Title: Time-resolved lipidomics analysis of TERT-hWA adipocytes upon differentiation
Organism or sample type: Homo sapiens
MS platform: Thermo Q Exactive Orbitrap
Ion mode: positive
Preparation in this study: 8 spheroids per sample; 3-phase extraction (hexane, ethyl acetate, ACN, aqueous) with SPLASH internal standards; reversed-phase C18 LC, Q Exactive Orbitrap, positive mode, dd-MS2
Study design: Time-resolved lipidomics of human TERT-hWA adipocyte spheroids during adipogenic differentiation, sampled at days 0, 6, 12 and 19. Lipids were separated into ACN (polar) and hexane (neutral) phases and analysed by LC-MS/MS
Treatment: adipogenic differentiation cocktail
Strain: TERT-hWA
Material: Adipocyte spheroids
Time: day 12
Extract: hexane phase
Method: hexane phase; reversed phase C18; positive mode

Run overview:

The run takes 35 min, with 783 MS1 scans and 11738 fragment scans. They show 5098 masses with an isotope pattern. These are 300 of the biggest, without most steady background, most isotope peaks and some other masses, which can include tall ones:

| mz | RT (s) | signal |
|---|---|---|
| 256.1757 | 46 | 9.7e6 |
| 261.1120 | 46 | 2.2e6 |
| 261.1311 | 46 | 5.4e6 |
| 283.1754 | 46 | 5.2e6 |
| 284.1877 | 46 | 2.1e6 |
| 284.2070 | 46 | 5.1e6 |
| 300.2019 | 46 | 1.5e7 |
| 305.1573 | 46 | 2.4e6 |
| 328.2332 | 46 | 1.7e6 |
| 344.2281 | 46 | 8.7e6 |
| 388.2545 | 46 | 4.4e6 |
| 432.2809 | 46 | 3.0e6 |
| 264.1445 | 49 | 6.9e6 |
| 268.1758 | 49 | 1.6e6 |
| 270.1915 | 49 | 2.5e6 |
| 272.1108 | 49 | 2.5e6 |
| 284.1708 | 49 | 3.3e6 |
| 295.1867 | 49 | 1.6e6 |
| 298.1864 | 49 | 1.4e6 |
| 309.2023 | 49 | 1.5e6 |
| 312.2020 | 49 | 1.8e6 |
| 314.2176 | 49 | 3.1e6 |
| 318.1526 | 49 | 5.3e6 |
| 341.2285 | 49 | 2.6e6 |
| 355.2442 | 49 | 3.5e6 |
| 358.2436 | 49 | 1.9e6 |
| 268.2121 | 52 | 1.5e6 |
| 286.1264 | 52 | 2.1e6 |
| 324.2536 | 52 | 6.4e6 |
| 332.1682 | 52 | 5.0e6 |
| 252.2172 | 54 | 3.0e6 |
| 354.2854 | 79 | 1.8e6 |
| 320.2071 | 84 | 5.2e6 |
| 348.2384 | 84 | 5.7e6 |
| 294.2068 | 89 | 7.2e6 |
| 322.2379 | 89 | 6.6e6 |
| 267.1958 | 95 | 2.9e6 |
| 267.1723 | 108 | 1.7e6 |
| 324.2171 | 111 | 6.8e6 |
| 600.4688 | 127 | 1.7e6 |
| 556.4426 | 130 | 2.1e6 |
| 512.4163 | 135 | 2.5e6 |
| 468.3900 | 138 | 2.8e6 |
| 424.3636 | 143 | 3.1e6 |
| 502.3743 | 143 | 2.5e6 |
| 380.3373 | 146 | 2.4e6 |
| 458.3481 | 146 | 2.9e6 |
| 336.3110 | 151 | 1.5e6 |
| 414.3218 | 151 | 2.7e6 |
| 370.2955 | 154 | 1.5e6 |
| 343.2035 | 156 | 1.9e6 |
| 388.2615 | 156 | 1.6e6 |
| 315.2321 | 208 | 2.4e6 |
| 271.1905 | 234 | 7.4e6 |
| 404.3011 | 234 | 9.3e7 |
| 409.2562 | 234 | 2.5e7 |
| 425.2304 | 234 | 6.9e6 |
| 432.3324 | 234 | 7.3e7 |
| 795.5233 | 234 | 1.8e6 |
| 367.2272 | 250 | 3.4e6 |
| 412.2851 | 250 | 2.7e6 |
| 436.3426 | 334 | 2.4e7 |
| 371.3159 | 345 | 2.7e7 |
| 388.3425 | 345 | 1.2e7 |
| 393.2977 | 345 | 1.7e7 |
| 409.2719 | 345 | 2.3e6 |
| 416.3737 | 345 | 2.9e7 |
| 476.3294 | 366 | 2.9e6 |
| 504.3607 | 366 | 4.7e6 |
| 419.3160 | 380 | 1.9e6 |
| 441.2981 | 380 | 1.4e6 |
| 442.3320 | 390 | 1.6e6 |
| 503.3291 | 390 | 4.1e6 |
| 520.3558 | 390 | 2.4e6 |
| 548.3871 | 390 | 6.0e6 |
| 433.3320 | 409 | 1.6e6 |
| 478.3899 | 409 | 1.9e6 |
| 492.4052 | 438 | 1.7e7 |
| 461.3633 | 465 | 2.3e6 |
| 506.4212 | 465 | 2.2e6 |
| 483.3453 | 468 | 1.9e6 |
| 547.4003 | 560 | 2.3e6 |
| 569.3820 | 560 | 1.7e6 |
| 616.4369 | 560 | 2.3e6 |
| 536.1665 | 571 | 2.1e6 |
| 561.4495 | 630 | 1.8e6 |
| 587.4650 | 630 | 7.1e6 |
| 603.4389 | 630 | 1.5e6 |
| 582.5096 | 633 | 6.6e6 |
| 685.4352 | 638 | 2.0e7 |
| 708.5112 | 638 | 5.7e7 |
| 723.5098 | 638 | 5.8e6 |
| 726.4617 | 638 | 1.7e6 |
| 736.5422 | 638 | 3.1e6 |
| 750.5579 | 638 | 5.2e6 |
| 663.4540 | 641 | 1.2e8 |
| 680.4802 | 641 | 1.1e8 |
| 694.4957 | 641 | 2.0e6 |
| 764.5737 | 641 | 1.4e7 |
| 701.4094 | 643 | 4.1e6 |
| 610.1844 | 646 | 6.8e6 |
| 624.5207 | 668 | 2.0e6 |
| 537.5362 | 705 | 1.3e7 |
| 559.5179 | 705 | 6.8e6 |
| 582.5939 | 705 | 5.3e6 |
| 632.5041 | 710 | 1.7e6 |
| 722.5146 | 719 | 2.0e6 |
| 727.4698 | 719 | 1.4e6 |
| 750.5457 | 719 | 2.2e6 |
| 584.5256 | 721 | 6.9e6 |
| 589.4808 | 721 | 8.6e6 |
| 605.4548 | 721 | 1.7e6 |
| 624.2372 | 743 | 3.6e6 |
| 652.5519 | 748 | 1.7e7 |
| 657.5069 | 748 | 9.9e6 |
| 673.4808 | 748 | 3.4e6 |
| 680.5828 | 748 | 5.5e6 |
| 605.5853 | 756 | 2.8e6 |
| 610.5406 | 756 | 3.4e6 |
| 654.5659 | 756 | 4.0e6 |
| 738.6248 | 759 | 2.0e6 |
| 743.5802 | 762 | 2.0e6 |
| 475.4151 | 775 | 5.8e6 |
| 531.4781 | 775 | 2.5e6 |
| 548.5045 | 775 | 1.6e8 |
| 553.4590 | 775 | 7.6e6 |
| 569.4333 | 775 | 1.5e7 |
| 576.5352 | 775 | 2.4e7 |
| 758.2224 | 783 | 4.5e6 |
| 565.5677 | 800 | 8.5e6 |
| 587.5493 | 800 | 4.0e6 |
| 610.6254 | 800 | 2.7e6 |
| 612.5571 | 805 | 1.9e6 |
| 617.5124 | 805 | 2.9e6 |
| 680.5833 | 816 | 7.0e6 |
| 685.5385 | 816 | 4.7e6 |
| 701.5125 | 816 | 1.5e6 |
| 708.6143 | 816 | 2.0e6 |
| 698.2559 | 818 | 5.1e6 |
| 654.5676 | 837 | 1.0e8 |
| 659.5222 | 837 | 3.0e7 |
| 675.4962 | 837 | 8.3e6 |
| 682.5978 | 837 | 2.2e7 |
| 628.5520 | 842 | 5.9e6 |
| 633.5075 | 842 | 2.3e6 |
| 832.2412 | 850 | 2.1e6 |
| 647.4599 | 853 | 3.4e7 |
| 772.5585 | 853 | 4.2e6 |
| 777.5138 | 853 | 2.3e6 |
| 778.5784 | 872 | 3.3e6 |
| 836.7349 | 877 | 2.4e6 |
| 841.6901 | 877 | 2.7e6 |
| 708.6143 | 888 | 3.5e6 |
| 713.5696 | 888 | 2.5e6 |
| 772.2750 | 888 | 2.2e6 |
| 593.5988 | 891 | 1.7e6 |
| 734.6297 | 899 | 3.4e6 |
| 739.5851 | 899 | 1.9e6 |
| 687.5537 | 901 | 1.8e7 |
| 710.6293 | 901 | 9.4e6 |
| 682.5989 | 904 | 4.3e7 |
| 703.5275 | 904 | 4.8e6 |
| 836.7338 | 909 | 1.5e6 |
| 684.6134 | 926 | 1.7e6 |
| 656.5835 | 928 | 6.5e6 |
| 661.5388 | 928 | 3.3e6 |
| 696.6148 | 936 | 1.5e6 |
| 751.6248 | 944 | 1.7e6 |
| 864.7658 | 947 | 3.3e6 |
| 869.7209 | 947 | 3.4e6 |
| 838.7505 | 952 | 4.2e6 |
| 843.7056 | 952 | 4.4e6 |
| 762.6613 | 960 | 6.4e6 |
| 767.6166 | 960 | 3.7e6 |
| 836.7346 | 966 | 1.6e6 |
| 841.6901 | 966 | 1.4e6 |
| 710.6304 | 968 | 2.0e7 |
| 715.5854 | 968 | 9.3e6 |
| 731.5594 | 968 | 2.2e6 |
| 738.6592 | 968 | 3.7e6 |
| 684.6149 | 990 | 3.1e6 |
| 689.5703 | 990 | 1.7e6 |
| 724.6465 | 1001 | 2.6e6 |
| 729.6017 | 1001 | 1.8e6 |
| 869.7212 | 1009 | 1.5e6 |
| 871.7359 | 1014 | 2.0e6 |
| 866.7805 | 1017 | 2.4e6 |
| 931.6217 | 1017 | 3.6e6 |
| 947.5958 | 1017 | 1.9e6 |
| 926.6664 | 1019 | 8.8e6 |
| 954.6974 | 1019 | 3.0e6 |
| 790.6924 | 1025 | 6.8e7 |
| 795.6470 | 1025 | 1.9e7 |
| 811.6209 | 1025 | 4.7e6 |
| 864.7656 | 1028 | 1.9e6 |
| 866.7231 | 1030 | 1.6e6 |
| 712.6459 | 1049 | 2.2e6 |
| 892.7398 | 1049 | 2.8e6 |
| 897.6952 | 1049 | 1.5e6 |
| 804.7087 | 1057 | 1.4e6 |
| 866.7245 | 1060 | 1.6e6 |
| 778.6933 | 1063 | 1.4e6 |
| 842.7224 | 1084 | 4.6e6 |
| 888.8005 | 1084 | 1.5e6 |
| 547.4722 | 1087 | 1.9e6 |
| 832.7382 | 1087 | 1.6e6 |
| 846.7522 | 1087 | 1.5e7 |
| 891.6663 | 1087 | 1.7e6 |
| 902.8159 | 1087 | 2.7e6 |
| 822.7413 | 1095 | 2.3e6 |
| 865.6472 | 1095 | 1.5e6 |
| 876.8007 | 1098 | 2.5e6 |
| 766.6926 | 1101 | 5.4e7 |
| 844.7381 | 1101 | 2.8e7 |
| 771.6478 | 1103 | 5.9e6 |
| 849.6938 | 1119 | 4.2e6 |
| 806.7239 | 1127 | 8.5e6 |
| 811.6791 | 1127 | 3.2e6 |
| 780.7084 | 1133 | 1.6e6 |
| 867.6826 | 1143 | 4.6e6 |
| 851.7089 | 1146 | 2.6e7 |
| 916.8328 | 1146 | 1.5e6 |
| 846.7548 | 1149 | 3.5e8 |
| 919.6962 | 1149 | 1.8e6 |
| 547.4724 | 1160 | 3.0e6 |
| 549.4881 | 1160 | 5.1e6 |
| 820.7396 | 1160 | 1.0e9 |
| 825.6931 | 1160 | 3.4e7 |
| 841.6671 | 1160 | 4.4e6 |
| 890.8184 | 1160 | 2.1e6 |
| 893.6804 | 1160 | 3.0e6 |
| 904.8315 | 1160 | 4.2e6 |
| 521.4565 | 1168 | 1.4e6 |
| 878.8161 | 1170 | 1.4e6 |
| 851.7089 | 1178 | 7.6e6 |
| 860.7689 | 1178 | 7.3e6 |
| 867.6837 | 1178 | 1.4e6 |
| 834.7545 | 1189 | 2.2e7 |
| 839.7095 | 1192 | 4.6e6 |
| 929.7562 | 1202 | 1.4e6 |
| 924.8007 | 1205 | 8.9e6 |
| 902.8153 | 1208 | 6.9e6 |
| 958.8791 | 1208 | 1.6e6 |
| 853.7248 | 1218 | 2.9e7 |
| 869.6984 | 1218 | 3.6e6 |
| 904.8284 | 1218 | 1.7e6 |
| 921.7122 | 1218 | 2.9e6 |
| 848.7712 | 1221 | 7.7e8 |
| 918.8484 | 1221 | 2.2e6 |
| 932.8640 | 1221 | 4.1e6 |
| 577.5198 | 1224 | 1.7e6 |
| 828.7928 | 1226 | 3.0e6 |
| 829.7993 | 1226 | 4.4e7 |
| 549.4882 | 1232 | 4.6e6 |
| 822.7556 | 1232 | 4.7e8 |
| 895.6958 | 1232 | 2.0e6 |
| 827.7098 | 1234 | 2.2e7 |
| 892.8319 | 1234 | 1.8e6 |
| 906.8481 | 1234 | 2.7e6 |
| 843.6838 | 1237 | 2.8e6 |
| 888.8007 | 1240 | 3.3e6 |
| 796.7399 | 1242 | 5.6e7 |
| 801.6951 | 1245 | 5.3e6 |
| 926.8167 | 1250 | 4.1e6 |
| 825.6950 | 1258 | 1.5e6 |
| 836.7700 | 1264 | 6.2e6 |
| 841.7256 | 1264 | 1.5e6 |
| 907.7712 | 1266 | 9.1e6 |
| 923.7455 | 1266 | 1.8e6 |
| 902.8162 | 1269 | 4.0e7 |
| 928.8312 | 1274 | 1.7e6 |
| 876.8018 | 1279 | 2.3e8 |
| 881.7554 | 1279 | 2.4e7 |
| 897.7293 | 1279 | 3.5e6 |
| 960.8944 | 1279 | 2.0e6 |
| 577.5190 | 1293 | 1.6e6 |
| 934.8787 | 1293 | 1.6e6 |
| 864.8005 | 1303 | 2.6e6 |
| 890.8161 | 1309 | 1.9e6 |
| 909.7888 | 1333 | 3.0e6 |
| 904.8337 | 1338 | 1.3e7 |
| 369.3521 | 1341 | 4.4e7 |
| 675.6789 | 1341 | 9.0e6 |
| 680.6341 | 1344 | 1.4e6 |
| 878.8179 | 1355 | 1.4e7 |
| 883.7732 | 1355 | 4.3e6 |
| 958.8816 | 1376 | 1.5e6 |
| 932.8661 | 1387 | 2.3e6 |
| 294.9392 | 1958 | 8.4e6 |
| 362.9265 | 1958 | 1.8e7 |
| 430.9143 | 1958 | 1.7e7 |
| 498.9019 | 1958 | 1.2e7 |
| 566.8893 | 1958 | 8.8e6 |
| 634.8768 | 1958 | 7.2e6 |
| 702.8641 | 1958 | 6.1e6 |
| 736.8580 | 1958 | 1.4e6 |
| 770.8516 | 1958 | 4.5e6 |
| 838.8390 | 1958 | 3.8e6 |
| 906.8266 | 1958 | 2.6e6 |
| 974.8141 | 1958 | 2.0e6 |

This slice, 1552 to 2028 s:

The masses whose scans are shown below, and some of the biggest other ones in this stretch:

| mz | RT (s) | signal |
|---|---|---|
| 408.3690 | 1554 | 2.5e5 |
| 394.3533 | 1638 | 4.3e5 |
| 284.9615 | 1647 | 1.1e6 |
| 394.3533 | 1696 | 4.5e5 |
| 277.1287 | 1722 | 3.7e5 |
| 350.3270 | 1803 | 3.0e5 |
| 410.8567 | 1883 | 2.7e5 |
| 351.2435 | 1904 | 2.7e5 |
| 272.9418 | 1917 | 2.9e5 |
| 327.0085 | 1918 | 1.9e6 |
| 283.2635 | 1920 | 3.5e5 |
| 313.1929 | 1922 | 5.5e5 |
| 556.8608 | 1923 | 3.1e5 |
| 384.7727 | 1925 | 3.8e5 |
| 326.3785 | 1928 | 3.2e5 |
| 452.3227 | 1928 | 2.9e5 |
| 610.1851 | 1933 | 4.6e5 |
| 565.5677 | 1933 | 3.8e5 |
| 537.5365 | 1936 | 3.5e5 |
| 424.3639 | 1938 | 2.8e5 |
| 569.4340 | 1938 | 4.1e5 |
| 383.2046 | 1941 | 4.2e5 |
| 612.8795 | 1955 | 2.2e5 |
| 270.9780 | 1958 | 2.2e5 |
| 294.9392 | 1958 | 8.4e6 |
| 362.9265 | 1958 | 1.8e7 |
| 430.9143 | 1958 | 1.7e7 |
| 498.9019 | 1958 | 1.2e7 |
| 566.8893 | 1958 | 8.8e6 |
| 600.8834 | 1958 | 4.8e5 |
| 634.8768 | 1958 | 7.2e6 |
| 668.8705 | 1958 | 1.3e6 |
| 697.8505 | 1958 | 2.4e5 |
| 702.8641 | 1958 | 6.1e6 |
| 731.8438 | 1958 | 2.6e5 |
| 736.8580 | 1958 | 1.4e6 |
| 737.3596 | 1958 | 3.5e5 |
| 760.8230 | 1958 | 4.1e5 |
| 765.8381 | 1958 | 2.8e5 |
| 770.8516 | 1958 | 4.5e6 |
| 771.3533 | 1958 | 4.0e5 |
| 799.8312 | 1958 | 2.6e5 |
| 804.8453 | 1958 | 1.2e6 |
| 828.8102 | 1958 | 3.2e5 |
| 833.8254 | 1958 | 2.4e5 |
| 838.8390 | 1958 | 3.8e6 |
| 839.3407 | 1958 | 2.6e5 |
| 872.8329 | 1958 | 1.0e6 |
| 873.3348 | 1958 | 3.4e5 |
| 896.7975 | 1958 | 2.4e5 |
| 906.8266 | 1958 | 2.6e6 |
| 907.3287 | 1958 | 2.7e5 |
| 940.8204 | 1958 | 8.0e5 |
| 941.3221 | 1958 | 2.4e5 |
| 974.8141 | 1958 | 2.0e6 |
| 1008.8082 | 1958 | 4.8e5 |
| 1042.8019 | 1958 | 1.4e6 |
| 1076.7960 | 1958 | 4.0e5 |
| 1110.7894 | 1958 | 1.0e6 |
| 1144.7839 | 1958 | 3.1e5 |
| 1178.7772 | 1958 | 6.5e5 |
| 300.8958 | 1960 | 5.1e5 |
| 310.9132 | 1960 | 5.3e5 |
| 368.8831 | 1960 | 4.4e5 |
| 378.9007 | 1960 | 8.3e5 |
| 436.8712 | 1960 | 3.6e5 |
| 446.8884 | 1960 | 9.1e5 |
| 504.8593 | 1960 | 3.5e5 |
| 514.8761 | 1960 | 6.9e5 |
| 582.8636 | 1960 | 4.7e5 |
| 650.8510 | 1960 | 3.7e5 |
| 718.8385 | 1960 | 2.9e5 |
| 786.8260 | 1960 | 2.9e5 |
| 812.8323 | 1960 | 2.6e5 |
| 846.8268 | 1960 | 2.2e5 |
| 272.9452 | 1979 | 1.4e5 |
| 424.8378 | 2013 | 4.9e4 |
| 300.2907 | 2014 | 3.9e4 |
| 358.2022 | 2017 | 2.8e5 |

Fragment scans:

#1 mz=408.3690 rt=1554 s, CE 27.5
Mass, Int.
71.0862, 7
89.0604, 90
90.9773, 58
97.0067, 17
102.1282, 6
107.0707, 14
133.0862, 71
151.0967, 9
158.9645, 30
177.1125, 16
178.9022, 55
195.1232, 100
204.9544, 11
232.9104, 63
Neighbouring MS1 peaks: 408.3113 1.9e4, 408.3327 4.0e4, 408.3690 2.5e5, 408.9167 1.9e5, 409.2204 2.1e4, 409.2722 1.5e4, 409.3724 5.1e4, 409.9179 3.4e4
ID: Tentative composition C22H50NO5+. (p = 0.60).
Possible structures for C22H46O5 [M+NH4]+ (probability):
- 2-[2-[2-(2-tetradecoxyethoxy)ethoxy]ethoxy]ethanol, CCCCCCCCCCCCCCOCCOCCOCCOCCO: 0.43
- other: 0.57
Annotated peaks:
- m/z 71.0862 C5H11+
- m/z 107.0707 C4H11O3+
- m/z 151.0967 C6H15O4+
- m/z 195.1232 C8H19O5+

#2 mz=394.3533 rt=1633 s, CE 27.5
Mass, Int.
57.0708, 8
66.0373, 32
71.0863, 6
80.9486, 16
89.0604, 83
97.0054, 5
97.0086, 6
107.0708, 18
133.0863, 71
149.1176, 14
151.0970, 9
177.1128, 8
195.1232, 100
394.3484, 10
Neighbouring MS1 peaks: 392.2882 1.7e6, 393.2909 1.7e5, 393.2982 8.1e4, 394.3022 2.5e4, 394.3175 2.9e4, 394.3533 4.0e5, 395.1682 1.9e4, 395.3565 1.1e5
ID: C21H48NO5+; most likely C21H44O5 as [M+NH4]+. No structure assigned. (p = 0.89).
Possible structures for C21H44O5 [M+NH4]+ (probability):
- 2-[2-[2-(2-tridecoxyethoxy)ethoxy]ethoxy]ethanol, CCCCCCCCCCCCCOCCOCCOCCOCCO: 0.23
- CCCCCCCCCCCC(C)OCCOCCOCCOCCO (in silico): 0.04
- other: 0.73
Annotated peaks:
- m/z 57.0708 C4H9+
- m/z 71.0863 C5H11+
- m/z 107.0708 C4H11O3+
- m/z 149.1176 C7H17O3+
- m/z 151.0970 C6H15O4+
- m/z 195.1232 C8H19O5+

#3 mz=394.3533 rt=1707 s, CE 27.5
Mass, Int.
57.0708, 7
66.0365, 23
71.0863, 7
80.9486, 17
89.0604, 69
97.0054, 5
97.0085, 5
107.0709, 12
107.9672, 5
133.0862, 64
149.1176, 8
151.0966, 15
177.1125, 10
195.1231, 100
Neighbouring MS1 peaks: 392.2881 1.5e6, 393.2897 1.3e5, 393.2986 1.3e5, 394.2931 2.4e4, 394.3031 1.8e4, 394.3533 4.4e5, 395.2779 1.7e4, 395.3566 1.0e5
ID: C21H48NO5+; most likely C21H44O5 as [M+NH4]+. No structure assigned. (p = 0.89).
Possible structures for C21H44O5 [M+NH4]+ (probability):
- 2-[2-[2-(2-tridecoxyethoxy)ethoxy]ethoxy]ethanol, CCCCCCCCCCCCCOCCOCCOCCOCCO: 0.23
- CCCCCCCCCCCC(C)OCCOCCOCCOCCO (in silico): 0.04
- other: 0.73
Annotated peaks:
- m/z 57.0708 C4H9+
- m/z 71.0863 C5H11+
- m/z 107.0709 C4H11O3+
- m/z 149.1176 C7H17O3+
- m/z 151.0966 C6H15O4+
- m/z 195.1231 C8H19O5+

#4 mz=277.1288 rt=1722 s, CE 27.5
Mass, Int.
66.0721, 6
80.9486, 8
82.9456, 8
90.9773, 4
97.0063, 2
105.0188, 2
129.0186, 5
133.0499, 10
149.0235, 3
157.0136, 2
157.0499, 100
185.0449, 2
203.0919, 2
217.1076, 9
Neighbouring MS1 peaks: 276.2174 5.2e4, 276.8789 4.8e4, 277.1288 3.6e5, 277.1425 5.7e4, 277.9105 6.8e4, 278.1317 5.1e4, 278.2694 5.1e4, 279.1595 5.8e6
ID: Likely Triethyl citrate, CCOC(=O)CC(O)(CC(=O)OCC)C(=O)OCC (C12H20O7, [M+H]+). (p = 0.88).
Possible structures for C12H20O7 [M+H]+ (probability):
- Triethyl citrate, CCOC(=O)CC(O)(CC(=O)OCC)C(=O)OCC: 0.88
- other: 0.12
Annotated peaks:
- m/z 129.0186 C5H5O4+
- m/z 133.0499 C5H9O4+
- m/z 157.0499 C7H9O4+
- m/z 217.1076 C10H17O5+ (C2H4O2 lost)

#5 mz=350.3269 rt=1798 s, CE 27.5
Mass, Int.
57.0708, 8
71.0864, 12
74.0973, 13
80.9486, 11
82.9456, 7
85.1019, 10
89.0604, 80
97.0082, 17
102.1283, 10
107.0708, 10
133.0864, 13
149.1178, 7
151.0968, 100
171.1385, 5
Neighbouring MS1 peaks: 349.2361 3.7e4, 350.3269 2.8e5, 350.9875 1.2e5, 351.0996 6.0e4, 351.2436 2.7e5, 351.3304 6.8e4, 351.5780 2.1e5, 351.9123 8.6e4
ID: C19H44NO4+; most likely C19H40O4 as [M+NH4]+. No structure assigned. (p = 0.89). Likely class: Organooxygen compounds.
Possible structures for C19H40O4 [M+NH4]+ (probability):
- 2-[2-(2-tridecoxyethoxy)ethoxy]ethanol, CCCCCCCCCCCCCOCCOCCOCCO: 0.49
- 2-[2-(2-tridecan-2-yloxyethoxy)ethoxy]ethanol, CCCCCCCCCCCC(C)OCCOCCOCCO: 0.05
- other: 0.46
Annotated peaks:
- m/z 57.0708 C4H9+
- m/z 71.0864 C5H11+
- m/z 85.1019 C6H13+
- m/z 107.0708 C4H11O3+
- m/z 149.1178 C7H17O3+
- m/z 151.0968 C6H15O4+
- m/z 171.1385 C10H19O2+

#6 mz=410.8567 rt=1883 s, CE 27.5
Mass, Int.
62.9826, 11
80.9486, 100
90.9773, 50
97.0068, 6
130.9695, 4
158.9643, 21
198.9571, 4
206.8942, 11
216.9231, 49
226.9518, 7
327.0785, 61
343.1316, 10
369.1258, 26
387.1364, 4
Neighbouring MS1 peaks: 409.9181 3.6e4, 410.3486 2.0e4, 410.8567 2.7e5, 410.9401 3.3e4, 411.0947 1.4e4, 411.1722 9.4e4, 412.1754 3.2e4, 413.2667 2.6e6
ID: Probably not a sample metabolite as such: salt cluster ion, C4H4O8Cl2Na7+. (p = 0.89)

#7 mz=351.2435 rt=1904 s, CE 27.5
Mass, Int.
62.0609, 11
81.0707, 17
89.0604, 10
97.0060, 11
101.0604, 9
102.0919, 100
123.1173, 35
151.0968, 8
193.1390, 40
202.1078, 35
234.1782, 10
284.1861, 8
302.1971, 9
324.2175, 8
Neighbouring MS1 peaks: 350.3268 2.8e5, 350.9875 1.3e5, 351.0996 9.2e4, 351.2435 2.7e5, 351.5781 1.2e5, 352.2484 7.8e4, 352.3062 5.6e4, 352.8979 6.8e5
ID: Low-mass fragments fit 123.1173 C9H15+, 102.0919 C5H12NO+, 101.0604 C5H9O2+, 89.0604 C4H9O2+, 81.0707 C6H9+, 62.0609 C2H8NO+. Formula: undetermined. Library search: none. The spectrum may be mixed.

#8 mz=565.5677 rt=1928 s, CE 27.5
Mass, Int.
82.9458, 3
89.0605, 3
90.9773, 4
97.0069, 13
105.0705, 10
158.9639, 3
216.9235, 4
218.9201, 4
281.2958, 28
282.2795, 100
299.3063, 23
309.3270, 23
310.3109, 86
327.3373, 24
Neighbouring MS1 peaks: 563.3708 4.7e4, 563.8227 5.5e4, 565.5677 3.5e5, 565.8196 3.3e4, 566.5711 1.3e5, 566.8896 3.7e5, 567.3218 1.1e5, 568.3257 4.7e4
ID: [M+H]+ of C36H72N2O2; probably N-[2-(hexadecanoylamino)ethyl]octadecanamide, CCCCCCCCCCCCCCCCCC(=O)NCCNC(=O)CCCCCCCCCCCCCCC or a near isomer. (p = 0.72).
Annotated peaks:
- m/z 105.0705 C8H9+
- m/z 281.2958 C18H37N2+
- m/z 282.2795 C18H36NO+
- m/z 299.3063 C18H39N2O+
- m/z 309.3270 C20H41N2+
- m/z 310.3109 C20H40NO+
- m/z 327.3373 C20H43N2O+

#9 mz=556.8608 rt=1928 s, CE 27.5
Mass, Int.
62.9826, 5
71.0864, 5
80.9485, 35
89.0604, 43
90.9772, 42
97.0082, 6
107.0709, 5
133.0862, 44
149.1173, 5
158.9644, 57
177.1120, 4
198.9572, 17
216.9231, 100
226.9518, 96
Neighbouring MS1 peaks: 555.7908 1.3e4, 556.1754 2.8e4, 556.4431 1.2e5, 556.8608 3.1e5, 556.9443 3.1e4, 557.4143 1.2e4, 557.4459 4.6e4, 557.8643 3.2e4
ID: Likely inorganic or metal-containing ion. (p = 0.80)

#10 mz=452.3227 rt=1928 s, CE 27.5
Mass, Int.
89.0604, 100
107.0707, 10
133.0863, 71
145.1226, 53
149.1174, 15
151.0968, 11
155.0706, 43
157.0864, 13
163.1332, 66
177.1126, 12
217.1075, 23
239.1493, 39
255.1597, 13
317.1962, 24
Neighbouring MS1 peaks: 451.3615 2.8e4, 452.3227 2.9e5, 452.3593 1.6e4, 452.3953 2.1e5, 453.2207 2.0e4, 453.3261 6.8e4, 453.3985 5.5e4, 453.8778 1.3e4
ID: Likely Bis[2-(2-butoxyethoxy)ethyl] hexandioate, CCCCOCCOCCOC(=O)CCCCC(=O)OCCOCCOCCCC (C22H42O8, [M+NH4]+). (p = 0.72).
Possible structures for C22H42O8 [M+NH4]+ (probability):
- Bis[2-(2-butoxyethoxy)ethyl] hexandioate, CCCCOCCOCCOC(=O)CCCCC(=O)OCCOCCOCCCC: 0.72
- other: 0.28
Annotated peaks:
- m/z 89.0604 C4H9O2+
- m/z 107.0707 C4H11O3+
- m/z 133.0863 C6H13O3+
- m/z 145.1226 C8H17O2+ (piece *CCOCCOCCCC)
- m/z 149.1174 C7H17O3+
- m/z 151.0968 C6H15O4+
- m/z 155.0706 C8H11O3+
- m/z 157.0864 C8H13O3+
- m/z 163.1332 C8H19O3+ (piece *OCCOCCOCCCC)
- m/z 177.1126 C8H17O4+
- m/z 217.1075 C10H17O5+
- m/z 239.1493 C10H23O6+

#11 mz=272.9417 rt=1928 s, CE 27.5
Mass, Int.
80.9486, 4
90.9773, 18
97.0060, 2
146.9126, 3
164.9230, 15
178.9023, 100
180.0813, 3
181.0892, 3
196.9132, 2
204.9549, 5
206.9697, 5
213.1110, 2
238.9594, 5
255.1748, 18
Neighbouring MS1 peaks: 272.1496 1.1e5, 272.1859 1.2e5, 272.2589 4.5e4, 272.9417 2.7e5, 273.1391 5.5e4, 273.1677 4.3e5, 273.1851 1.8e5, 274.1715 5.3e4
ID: Likely inorganic or metal-containing ion. (p = 0.80) The spectrum may be mixed.

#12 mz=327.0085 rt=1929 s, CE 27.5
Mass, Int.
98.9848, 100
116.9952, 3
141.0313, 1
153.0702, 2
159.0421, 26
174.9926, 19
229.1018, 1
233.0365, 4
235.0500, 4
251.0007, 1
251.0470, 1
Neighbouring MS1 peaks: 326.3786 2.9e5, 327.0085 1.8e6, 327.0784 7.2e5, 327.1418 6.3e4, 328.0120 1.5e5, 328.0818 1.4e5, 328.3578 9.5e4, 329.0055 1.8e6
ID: Tentative composition C9H19Cl3O4P+.

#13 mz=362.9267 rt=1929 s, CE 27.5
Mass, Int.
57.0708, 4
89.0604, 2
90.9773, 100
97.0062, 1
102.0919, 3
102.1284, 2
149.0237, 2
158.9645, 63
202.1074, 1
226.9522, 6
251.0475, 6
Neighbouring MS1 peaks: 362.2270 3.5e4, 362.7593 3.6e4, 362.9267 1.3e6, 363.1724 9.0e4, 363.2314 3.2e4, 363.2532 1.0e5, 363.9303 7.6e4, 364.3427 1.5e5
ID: Likely salt cluster ion. (p = 0.94)

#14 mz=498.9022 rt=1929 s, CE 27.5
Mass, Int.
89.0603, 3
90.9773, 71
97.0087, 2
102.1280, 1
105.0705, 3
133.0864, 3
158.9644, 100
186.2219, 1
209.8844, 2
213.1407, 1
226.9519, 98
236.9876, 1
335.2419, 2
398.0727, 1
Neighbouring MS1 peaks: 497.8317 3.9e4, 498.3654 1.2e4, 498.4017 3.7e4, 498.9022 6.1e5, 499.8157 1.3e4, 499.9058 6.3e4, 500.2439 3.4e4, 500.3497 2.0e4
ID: Likely salt cluster ion. (p = 0.96)

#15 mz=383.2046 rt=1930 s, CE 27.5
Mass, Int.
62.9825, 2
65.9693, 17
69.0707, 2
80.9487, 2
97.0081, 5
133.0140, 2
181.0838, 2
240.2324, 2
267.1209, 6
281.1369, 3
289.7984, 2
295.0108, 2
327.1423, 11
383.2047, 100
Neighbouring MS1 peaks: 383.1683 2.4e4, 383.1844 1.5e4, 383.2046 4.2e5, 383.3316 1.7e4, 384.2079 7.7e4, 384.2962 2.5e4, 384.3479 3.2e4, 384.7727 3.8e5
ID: Composition C18H32NaO7+; not identified further. A better scan would help confirm this.

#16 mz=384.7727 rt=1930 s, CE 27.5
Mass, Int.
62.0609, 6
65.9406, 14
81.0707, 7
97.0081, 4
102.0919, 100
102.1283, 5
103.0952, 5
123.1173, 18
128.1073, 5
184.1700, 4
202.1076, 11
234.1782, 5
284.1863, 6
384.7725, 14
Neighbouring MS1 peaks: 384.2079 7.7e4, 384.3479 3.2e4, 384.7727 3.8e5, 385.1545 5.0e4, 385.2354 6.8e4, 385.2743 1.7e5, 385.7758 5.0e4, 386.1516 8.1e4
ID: Low-mass fragments fit 123.1173 C9H15+, 102.1283 C6H16N+, 102.0919 C5H12NO+, 81.0707 C6H9+, 62.0609 C2H8NO+. Formula: undetermined. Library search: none.

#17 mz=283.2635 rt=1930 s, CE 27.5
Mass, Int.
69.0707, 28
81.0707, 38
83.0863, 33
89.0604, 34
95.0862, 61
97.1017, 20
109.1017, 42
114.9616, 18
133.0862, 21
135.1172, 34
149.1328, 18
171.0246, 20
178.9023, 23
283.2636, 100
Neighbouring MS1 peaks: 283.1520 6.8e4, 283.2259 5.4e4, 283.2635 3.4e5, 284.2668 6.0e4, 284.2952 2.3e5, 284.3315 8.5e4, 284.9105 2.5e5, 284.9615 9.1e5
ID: C18H35O2+; most likely C18H34O2 as [M+H]+. No structure assigned. (p = 0.78).
Annotated peaks:
- m/z 69.0707 C5H9+
- m/z 81.0707 C6H9+
- m/z 83.0863 C6H11+
- m/z 95.0862 C7H11+
- m/z 97.1017 C7H13+
- m/z 109.1017 C8H13+
- m/z 135.1172 C10H15+
- m/z 149.1328 C11H17+
- m/z 283.2636 C18H35O2+ precursor

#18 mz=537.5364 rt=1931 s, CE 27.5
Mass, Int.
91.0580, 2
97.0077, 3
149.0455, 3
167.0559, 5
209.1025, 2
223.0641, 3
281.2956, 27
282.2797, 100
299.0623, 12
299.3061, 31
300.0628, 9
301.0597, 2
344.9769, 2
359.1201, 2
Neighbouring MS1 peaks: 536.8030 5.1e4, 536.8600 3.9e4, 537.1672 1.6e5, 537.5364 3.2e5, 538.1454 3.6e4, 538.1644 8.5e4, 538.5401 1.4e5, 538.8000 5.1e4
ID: Tentative composition C34H69N2O2+. This spectrum alone may not be enough to confirm it. (p = 0.82).
Possible structures for C34H68N2O2 [M+H]+ (probability):
- N-[2-(hexadecanoylamino)ethyl]hexadecanamide, CCCCCCCCCCCCCCCC(=O)NCCNC(=O)CCCCCCCCCCCCCCC: 0.48
- other: 0.52
Annotated peaks:
- m/z 281.2956 C18H37N2+
- m/z 282.2797 C18H36NO+
- m/z 299.3061 C18H39N2O+

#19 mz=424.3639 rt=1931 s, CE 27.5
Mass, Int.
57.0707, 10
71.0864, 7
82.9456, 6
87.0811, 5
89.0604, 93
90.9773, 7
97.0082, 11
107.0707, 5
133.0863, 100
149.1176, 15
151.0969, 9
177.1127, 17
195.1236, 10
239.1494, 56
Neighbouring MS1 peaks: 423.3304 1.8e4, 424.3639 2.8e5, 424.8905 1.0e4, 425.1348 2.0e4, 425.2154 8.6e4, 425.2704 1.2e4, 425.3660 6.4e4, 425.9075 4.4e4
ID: [M+NH4]+ of C22H46O6; probably Laureth-5, CCCCCCCCCCCCOCCOCCOCCOCCOCCO or a near isomer. (p = 0.76).
Possible structures for C22H46O6 [M+NH4]+ (probability):
- Laureth-5, CCCCCCCCCCCCOCCOCCOCCOCCOCCO: 0.48
- CCCCCCCCCCC(C)OCCOCCOCCOCCOCCO: 0.17
- CCCCCCCCCC(CC)OCCOCCOCCOCCOCCO: 0.09
- CCCCCCCC(CCCC)OCCOCCOCCOCCOCCO: 0.04
- other: 0.22
Annotated peaks:
- m/z 57.0707 C4H9+
- m/z 71.0864 C5H11+
- m/z 87.0811 C5H11O+
- m/z 107.0707 C4H11O3+
- m/z 149.1176 C7H17O3+
- m/z 151.0969 C6H15O4+
- m/z 195.1236 C8H19O5+
- m/z 239.1494 C10H23O6+

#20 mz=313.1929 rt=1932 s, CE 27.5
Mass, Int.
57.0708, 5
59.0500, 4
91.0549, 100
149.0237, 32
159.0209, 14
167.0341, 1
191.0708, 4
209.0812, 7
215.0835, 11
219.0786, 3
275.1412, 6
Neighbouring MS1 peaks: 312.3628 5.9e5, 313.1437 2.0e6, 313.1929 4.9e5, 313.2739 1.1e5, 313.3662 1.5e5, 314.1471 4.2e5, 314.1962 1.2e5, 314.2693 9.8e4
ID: Low-mass fragments fit 91.0549 C7H7+. Often a marker: 91.0549 (benzyl or tropylium); isomers are possible. Tentative formulas, best first: C17H30O3P+ 0.30. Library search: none. The spectrum may be mixed.

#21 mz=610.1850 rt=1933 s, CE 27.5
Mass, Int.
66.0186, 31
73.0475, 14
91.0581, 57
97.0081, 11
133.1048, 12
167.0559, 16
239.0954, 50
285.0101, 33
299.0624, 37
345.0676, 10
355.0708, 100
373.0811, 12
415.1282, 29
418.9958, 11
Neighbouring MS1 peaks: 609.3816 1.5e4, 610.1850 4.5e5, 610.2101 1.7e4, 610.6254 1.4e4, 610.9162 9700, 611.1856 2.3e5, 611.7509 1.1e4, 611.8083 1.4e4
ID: Likely siloxane background ion. (p = 0.95)

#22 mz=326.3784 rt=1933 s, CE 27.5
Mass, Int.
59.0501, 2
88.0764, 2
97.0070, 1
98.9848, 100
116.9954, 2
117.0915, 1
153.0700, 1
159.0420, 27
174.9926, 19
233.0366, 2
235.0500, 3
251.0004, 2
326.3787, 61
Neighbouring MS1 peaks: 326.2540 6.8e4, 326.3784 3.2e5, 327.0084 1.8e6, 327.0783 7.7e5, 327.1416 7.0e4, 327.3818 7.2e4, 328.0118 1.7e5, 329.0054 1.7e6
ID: Tentative composition C22H48N+. Some main peaks are unassigned, so the spectrum may be mixed.

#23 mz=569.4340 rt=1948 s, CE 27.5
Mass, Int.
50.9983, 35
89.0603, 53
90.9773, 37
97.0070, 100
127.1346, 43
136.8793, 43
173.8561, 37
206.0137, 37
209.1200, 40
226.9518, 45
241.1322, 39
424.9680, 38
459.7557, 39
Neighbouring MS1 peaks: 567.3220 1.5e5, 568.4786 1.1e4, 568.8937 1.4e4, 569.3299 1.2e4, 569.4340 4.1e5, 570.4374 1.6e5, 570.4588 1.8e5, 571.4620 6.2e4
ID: Composition C35H62KO3+; not identified further. This ion alone may not settle the call. Some main peaks are unassigned, so the spectrum may be mixed.

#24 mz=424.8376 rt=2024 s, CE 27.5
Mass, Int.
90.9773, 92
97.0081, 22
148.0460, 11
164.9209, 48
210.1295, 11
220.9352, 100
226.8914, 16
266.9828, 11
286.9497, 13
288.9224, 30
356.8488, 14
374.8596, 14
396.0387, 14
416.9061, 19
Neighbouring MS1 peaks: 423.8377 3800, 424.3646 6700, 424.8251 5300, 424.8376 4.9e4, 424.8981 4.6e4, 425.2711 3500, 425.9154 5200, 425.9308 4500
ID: Likely inorganic or metal-containing ion. (p = 0.80) The spectrum may be mixed.

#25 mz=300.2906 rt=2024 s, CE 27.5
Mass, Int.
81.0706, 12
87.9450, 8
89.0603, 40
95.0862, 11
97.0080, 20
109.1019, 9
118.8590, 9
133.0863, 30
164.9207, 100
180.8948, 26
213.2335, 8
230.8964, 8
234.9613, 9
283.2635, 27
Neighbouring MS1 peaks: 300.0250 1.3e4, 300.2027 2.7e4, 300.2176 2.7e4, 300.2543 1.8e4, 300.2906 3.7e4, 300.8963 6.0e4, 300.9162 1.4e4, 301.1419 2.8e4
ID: Tentative composition C18H38NO2+. Some main peaks are unassigned, so the spectrum may be mixed. The spectrum may be mixed.

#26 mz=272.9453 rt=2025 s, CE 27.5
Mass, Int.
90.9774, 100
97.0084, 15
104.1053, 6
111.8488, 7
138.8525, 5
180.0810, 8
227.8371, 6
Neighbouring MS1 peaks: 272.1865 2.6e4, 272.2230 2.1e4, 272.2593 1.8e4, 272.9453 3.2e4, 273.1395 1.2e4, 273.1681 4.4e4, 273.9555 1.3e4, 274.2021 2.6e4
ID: Likely inorganic or metal-containing ion. (p = 0.65) The spectrum may be mixed.

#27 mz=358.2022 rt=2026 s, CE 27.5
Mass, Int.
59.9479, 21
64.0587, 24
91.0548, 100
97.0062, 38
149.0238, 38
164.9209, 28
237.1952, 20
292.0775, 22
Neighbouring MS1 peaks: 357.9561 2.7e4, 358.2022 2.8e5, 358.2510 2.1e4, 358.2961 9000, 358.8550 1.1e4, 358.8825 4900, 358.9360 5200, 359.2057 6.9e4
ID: Tentative composition C21H28NO4+. Some main peaks are unassigned, so the spectrum may be mixed.

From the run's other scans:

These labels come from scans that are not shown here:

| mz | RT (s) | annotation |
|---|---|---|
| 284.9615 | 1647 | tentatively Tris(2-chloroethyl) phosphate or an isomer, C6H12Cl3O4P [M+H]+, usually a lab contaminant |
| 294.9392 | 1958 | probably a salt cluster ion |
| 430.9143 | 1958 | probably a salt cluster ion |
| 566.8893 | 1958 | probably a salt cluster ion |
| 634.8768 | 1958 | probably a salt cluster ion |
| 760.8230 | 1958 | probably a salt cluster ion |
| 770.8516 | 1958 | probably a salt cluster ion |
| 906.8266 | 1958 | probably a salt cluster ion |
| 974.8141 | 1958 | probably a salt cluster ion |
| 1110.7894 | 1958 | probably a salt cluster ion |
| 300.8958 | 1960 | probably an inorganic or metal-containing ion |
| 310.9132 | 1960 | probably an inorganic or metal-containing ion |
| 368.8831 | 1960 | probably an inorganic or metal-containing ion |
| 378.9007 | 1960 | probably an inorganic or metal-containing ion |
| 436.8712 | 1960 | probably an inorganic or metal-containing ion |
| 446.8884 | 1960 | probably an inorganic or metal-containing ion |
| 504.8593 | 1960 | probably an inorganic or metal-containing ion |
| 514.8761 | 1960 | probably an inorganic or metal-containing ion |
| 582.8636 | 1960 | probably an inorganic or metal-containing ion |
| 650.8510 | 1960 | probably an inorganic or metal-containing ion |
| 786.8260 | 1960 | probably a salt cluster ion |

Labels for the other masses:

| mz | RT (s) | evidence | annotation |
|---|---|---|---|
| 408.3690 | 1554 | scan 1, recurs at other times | tentatively C22H50NO5+ (perhaps background, or a peak's tail) |
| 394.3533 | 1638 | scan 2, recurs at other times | probably C21H44O5 [M+NH4]+ (perhaps background, or a peak's tail) |
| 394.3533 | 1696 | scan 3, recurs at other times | probably C21H44O5 [M+NH4]+ (perhaps background, or a peak's tail) |
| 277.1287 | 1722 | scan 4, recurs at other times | likely Triethyl citrate, C12H20O7 [M+H]+, usually a lab contaminant (perhaps background, or a peak's tail) |
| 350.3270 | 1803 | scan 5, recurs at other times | probably C19H40O4 [M+NH4]+ (perhaps background, or a peak's tail) |
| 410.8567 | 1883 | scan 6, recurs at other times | probably a salt cluster ion (perhaps background, or a peak's tail) |
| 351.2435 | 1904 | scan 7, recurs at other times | unknown (perhaps background, or a peak's tail) |
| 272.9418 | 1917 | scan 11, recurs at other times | probably an inorganic or metal-containing ion (perhaps background, or a peak's tail) |
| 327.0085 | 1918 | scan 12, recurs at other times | tentatively C9H19Cl3O4P+ (perhaps background, or a peak's tail) |
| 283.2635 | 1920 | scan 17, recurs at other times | probably C18H34O2 [M+H]+ (perhaps background, or a peak's tail) |
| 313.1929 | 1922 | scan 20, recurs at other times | unknown (perhaps background, or a peak's tail) |
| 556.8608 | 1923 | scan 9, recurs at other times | probably an inorganic or metal-containing ion (perhaps background, or a peak's tail) |
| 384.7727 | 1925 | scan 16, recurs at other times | unknown (perhaps background, or a peak's tail) |
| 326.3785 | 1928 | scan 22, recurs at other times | tentatively C22H48N+ (the spectrum may be mixed) (perhaps background, or a peak's tail) |
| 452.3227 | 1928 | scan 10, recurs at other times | likely Bis[2-(2-butoxyethoxy)ethyl] hexandioate, C22H42O8 [M+NH4]+, usually a lab contaminant (perhaps background, or a peak's tail) |
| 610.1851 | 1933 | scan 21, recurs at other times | probably a siloxane background ion (perhaps background, or a peak's tail) |
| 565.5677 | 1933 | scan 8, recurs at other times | likely N-[2-(hexadecanoylamino)ethyl]octadecanamide or an isomer, C36H72N2O2 [M+H]+, usually a lab contaminant (perhaps background, or a peak's tail) |
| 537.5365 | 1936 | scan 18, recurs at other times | tentatively C34H69N2O2+ (perhaps background, or a peak's tail) |
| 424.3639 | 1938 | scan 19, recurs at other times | likely Laureth-5 or an isomer, C22H46O6 [M+NH4]+, usually a lab contaminant (perhaps background, or a peak's tail) |
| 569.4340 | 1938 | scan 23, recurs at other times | probably C35H62KO3+ (the spectrum may be mixed) (perhaps background, or a peak's tail) |
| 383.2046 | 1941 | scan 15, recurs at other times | probably C18H32NaO7+ (perhaps background, or a peak's tail) |
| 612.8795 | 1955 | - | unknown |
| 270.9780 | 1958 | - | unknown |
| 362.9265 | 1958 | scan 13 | probably a salt cluster ion |
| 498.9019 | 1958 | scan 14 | probably a salt cluster ion |
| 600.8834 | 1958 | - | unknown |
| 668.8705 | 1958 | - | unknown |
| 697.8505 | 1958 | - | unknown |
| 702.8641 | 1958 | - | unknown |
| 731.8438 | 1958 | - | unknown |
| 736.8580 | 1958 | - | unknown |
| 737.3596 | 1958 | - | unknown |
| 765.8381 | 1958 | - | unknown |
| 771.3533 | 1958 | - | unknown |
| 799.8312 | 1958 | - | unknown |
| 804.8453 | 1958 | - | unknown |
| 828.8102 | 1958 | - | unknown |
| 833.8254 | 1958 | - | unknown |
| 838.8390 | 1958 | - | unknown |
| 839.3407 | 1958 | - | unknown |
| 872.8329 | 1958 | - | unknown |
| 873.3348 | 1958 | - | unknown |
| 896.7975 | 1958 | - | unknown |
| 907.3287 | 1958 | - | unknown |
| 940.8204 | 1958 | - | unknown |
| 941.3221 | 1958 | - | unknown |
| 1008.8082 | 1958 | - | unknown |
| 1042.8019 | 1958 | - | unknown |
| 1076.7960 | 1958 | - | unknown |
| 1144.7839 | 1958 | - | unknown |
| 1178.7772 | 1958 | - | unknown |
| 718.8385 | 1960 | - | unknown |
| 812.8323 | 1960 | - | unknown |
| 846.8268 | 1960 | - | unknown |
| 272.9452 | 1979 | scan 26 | probably an inorganic or metal-containing ion |
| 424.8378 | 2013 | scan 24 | probably an inorganic or metal-containing ion |
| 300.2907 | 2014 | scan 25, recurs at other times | tentatively C18H38NO2+ (the spectrum may be mixed) (perhaps background, or a peak's tail) |
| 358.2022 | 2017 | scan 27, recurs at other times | tentatively C21H28NO4+ (the spectrum may be mixed) (perhaps background, or a peak's tail) |